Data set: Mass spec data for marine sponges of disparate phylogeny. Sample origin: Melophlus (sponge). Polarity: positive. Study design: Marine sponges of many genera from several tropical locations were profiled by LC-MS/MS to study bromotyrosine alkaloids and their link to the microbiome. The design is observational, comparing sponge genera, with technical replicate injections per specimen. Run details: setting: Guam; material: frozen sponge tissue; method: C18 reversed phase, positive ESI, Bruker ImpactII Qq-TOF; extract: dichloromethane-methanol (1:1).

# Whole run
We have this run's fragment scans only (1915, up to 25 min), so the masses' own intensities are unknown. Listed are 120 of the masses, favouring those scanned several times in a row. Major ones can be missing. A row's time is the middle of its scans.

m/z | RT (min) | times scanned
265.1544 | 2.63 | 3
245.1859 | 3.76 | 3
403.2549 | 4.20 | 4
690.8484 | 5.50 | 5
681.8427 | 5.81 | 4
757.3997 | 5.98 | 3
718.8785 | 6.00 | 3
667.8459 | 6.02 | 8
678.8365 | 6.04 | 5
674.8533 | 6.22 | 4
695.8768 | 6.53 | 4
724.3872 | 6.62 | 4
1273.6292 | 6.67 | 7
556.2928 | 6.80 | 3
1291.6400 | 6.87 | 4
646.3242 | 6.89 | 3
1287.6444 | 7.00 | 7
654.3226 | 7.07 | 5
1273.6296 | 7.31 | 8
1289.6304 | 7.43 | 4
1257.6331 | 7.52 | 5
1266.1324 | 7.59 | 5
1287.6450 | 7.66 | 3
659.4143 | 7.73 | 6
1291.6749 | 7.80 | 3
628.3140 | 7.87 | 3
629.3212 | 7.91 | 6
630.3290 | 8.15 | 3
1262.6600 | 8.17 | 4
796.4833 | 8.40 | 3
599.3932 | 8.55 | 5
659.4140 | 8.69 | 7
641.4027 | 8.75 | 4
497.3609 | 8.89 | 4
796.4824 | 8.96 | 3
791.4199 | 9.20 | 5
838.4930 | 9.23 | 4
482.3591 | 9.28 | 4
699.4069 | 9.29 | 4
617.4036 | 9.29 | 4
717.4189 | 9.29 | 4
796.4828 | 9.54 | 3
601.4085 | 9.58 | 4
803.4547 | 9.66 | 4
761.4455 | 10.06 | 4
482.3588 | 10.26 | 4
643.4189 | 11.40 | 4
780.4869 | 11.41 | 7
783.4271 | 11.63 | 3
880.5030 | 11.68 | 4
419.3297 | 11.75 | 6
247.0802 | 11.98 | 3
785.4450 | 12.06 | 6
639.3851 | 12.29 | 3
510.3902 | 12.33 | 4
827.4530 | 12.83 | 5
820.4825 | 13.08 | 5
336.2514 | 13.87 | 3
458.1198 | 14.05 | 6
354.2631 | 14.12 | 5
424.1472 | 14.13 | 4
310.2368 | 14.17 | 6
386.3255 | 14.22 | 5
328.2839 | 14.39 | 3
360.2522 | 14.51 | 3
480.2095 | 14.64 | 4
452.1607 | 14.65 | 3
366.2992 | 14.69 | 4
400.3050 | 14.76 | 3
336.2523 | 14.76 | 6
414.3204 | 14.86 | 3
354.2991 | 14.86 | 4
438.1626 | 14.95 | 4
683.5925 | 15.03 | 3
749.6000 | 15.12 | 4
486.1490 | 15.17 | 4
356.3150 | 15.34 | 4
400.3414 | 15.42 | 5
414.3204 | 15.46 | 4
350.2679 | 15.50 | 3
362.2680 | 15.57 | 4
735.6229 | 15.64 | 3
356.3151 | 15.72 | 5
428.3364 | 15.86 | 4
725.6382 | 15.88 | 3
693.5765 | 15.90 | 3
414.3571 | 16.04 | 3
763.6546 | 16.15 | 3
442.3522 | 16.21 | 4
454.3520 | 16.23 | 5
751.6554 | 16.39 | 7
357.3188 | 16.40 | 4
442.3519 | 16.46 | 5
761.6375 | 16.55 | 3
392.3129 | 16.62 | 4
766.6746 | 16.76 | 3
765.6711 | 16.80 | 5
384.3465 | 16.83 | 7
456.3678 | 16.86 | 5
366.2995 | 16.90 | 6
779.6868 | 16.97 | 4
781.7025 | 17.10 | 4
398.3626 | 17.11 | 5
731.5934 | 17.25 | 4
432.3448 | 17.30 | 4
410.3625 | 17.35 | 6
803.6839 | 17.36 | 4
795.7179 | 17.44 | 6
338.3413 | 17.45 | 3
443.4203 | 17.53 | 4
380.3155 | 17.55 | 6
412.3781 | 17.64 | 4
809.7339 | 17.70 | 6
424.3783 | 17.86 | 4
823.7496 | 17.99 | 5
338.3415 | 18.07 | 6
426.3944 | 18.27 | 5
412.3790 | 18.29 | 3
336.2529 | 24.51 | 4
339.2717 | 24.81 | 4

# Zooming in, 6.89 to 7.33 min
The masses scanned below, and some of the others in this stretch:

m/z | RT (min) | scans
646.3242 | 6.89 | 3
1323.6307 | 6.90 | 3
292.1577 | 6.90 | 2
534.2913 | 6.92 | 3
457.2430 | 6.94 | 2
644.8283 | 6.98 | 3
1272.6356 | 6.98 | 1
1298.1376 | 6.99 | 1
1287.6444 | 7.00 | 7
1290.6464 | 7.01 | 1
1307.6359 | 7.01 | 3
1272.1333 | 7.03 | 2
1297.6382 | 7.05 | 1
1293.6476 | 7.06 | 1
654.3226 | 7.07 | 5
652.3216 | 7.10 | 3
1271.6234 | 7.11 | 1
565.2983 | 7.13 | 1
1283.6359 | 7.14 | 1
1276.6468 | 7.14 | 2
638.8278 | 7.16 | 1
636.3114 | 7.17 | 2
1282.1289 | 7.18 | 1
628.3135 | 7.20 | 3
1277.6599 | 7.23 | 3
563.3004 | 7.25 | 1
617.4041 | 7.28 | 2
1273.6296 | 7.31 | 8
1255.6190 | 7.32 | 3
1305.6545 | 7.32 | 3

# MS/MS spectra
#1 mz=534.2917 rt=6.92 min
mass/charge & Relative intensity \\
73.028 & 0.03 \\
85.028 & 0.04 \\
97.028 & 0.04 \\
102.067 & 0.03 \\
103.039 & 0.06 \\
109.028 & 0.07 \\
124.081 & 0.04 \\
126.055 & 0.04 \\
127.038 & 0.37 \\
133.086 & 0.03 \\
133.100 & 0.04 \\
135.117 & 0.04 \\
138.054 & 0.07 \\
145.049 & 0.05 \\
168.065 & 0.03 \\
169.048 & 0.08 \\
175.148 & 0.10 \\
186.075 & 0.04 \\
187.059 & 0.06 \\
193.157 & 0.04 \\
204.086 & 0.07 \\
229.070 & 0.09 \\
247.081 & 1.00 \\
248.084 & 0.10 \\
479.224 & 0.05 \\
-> Ion formula probably C25H44NO11+.
Annotated peaks: 247.081: C10H15O7+ | 229.070: C10H13O6+ | 204.086: C8H14NO5+ | 187.059: C8H11O5+ | 186.075: C8H12NO4+ | 175.148: C13H19+ | 169.048: C8H9O4+ | 145.049: C6H9O4+ | 135.117: C10H15+ | 127.038: C6H7O3+ | 109.028: C6H5O2+ | 103.039: C4H7O3+ | 97.028: C5H5O2+

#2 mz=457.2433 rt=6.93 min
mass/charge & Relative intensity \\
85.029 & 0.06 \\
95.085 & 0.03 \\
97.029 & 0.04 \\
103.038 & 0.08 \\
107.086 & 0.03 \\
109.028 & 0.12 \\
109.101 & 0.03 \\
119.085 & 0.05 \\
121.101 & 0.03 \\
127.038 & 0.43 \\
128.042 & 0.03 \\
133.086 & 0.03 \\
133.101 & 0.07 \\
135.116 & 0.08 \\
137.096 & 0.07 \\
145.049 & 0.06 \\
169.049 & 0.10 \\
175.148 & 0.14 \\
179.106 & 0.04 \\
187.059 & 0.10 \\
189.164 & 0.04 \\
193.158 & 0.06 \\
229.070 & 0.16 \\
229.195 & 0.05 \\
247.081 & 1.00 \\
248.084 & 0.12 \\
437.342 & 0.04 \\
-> Ion formula probably C23H37O9+.
Annotated peaks: 247.081: C10H15O7+ | 229.195: C17H25+ | 229.070: C10H13O6+ | 193.158: C13H21O+ | 187.059: C8H11O5+ | 179.106: C11H15O2+ | 175.148: C13H19+ | 169.049: C8H9O4+ | 145.049: C6H9O4+ | 137.096: C9H13O+ | 135.116: C10H15+ | 133.101: C10H13+ | 127.038: C6H7O3+ | 119.085: C9H11+ | 109.028: C6H5O2+ | 103.038: C4H7O3+ | 97.029: C5H5O2+ | 85.029: C4H5O2+

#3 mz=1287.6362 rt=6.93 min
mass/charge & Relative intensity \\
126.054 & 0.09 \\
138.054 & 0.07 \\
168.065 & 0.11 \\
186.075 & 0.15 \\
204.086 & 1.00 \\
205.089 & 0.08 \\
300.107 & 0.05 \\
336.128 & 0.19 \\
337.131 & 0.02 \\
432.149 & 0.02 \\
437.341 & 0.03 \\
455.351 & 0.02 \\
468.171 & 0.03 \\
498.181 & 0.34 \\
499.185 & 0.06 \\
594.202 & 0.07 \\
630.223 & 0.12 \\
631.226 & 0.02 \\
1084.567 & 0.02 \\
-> Composition C62H99N2O26+; not identified further.
Annotated peaks: 498.181: C19H32NO14+ | 336.128: C13H22NO9+ | 300.107: C13H18NO7+ | 204.086: C8H14NO5+ | 186.075: C8H12NO4+ | 168.065: C8H10NO3+ | 138.054: C7H8NO2+ | 126.054: C6H8NO2+

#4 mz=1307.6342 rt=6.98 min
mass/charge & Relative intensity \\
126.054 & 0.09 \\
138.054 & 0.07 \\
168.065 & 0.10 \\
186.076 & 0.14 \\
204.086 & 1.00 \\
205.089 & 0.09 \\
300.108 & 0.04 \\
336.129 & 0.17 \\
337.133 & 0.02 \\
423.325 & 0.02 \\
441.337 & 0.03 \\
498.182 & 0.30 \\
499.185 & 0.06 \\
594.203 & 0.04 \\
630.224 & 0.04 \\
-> Ion formula probably C61H99N2O28+.
Annotated peaks: 336.129: C13H22NO9+ | 300.108: C13H18NO7+ | 204.086: C8H14NO5+ | 186.076: C8H12NO4+ | 168.065: C8H10NO3+ | 138.054: C7H8NO2+ | 126.054: C6H8NO2+

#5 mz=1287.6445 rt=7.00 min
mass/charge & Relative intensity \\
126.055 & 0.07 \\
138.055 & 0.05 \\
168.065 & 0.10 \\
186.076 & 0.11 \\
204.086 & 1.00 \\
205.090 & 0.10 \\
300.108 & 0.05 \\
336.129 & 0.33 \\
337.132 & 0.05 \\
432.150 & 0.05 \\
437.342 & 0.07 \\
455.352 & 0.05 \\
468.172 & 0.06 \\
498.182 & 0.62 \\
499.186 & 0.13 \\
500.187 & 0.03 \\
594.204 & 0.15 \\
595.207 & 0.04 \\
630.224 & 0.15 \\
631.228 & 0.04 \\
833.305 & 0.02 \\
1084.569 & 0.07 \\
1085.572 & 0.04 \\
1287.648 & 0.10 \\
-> Ion C62H99N2O26+, likely [M+H]+ of C62H98N2O26; structure open.
Annotated peaks: 1287.648: C62H99N2O26+ precursor | 455.352: C30H47O3+ | 437.342: C30H45O2+ | 432.150: C18H26NO11+ | 336.129: C13H22NO9+ | 300.108: C13H18NO7+ | 204.086: C8H14NO5+ | 186.076: C8H12NO4+ | 168.065: C8H10NO3+ | 138.055: C7H8NO2+ | 126.055: C6H8NO2+

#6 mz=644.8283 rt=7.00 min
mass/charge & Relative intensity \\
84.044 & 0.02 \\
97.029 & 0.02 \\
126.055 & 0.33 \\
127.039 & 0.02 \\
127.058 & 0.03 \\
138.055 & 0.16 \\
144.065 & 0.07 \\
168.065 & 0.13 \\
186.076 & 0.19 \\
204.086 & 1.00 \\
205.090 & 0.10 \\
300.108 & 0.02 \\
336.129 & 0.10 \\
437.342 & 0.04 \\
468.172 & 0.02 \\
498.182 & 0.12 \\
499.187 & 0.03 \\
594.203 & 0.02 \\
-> Small ions: 168.065 C8H10NO3+, 144.065 C6H10NO3+, 138.055 C7H8NO2+, 126.055 C6H8NO2+. Formula: undetermined. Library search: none.

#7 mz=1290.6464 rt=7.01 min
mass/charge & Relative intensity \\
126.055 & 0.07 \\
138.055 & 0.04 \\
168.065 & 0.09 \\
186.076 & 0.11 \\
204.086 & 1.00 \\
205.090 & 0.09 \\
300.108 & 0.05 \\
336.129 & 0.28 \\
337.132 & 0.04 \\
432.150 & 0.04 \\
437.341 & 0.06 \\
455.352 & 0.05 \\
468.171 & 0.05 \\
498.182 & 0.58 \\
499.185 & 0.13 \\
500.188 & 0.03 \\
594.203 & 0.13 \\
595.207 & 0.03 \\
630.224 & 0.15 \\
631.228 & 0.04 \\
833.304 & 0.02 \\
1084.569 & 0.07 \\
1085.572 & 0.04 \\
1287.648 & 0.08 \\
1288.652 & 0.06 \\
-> Composition C62H100NO27+; not identified further. This ion alone may not settle the call.
Annotated peaks: 1085.572: C51H89O24+ | 455.352: C30H47O3+ | 437.341: C30H45O2+ | 432.150: C18H26NO11+ | 336.129: C13H22NO9+ | 300.108: C13H18NO7+ | 204.086: C8H14NO5+ | 186.076: C8H12NO4+ | 168.065: C8H10NO3+ | 138.055: C7H8NO2+ | 126.055: C6H8NO2+

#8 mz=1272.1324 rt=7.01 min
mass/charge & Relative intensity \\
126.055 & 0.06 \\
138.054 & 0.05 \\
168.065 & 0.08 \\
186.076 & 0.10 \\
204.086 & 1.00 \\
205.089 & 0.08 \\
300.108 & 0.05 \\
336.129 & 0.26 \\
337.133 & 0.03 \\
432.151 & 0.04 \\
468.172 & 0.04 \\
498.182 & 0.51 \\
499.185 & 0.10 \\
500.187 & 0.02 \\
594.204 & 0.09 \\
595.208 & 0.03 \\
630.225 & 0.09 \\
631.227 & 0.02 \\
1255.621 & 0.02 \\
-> Small ions: 168.065 C8H10NO3+, 126.055 C6H8NO2+. Formula: undetermined. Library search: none.

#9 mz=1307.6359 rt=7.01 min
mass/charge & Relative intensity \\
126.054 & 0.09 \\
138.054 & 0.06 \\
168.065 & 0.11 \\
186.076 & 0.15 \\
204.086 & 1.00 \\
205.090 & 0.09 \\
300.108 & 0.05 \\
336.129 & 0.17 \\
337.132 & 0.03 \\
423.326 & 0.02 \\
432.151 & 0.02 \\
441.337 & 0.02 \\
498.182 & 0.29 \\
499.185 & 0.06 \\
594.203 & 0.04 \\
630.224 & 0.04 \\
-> Ion formula probably C61H99N2O28+.
Annotated peaks: 336.129: C13H22NO9+ | 300.108: C13H18NO7+ | 204.086: C8H14NO5+ | 186.076: C8H12NO4+ | 168.065: C8H10NO3+ | 138.054: C7H8NO2+ | 126.054: C6H8NO2+

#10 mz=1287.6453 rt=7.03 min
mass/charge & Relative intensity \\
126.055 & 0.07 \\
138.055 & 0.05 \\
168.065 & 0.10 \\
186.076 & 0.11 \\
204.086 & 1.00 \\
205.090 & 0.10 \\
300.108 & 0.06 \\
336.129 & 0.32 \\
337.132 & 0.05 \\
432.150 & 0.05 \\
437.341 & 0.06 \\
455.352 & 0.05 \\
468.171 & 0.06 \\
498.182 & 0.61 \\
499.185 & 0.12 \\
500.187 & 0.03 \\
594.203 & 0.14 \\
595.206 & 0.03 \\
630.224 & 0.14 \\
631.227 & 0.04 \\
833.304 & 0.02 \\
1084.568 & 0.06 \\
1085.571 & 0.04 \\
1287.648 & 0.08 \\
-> Ion C62H99N2O26+, likely [M+H]+ of C62H98N2O26; structure open.
Annotated peaks: 1287.648: C62H99N2O26+ precursor | 1084.568: C54H86NO21+ | 455.352: C30H47O3+ | 437.341: C30H45O2+ | 432.150: C18H26NO11+ | 336.129: C13H22NO9+ | 300.108: C13H18NO7+ | 204.086: C8H14NO5+ | 186.076: C8H12NO4+ | 168.065: C8H10NO3+ | 138.055: C7H8NO2+ | 126.055: C6H8NO2+

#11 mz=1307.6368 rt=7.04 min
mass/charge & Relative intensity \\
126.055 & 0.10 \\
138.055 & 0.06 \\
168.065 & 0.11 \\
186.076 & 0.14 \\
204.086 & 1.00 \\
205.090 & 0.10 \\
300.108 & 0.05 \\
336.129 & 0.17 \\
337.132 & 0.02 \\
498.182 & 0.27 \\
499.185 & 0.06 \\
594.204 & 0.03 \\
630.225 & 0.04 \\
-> Ion formula probably C61H99N2O28+.
Annotated peaks: 336.129: C13H22NO9+ | 300.108: C13H18NO7+ | 204.086: C8H14NO5+ | 186.076: C8H12NO4+ | 168.065: C8H10NO3+ | 138.055: C7H8NO2+ | 126.055: C6H8NO2+

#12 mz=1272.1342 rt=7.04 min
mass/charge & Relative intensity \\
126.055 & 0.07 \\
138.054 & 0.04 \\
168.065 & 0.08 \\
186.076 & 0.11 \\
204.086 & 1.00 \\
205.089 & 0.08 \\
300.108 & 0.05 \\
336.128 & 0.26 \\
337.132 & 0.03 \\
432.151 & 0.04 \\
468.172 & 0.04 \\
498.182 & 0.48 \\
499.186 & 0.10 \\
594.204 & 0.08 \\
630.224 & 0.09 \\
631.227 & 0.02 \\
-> Small ions: 168.065 C8H10NO3+, 126.055 C6H8NO2+. Formula: undetermined. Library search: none.

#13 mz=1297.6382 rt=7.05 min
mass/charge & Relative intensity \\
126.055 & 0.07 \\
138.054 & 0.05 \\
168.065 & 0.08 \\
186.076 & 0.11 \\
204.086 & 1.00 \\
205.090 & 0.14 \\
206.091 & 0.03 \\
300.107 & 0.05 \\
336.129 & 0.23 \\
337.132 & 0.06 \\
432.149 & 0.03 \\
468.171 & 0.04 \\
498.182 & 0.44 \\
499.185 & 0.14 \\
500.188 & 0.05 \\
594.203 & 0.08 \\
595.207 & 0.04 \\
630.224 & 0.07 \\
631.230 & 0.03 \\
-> Small ions: 168.065 C8H10NO3+, 126.055 C6H8NO2+. Formula: undetermined. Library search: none.

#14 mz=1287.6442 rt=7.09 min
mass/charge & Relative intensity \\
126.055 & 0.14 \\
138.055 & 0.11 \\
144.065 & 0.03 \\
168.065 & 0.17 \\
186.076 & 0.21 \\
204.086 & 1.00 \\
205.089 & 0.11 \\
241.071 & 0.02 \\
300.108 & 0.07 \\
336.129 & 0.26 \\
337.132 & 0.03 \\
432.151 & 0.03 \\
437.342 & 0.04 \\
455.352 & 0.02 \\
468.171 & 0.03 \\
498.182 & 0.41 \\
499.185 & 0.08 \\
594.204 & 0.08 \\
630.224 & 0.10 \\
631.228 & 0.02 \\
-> Composition C62H99N2O26+; not identified further.
Annotated peaks: 336.129: C13H22NO9+ | 300.108: C13H18NO7+ | 204.086: C8H14NO5+ | 186.076: C8H12NO4+ | 168.065: C8H10NO3+ | 138.055: C7H8NO2+ | 126.055: C6H8NO2+

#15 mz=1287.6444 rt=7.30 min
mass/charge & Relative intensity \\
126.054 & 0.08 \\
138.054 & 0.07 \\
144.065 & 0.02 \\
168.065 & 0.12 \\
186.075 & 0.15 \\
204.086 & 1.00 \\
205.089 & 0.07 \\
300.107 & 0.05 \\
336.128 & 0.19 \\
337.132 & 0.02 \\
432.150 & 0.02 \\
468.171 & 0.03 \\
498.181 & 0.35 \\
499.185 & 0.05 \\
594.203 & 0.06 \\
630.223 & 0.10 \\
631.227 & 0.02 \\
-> Composition C62H99N2O26+; not identified further.
Annotated peaks: 336.128: C13H22NO9+ | 300.107: C13H18NO7+ | 204.086: C8H14NO5+ | 186.075: C8H12NO4+ | 168.065: C8H10NO3+ | 138.054: C7H8NO2+ | 126.054: C6H8NO2+

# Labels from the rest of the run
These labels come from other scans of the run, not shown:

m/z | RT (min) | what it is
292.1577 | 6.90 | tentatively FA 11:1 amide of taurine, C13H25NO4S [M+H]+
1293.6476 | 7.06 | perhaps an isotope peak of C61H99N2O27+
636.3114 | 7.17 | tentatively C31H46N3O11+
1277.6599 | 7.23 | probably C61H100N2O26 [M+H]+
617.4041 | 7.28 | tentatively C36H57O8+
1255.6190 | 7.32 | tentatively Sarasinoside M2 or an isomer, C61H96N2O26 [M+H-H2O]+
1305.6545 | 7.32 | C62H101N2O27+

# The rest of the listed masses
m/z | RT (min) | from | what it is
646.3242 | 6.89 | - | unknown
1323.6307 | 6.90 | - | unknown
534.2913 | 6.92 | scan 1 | tentatively C25H44NO11+
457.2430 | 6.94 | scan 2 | tentatively C23H37O9+
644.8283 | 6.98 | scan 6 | unknown
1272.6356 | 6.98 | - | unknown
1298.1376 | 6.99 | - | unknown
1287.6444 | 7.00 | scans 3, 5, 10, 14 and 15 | probably C62H98N2O26 [M+H]+
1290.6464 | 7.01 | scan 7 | probably C62H100NO27+
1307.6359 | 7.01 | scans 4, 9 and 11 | tentatively C61H99N2O28+
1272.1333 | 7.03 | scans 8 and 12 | unknown
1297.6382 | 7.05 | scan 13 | unknown
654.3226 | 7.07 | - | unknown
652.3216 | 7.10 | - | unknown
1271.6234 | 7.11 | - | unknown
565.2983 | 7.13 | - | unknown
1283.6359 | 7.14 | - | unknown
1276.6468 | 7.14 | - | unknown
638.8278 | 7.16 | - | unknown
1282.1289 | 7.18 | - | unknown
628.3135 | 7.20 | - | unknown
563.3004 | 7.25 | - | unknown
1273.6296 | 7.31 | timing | probably [M+H]+ of the molecule that gives 1255.6190 (tentatively Sarasinoside M2 or an isomer)

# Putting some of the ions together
- At 7.32 min, 2 masses probably come from one molecule, tentatively Sarasinoside M2 or an isomer (C61H96N2O26): 1255.6190 [M+H-H2O]+ and 1273.6296 [M+H]+.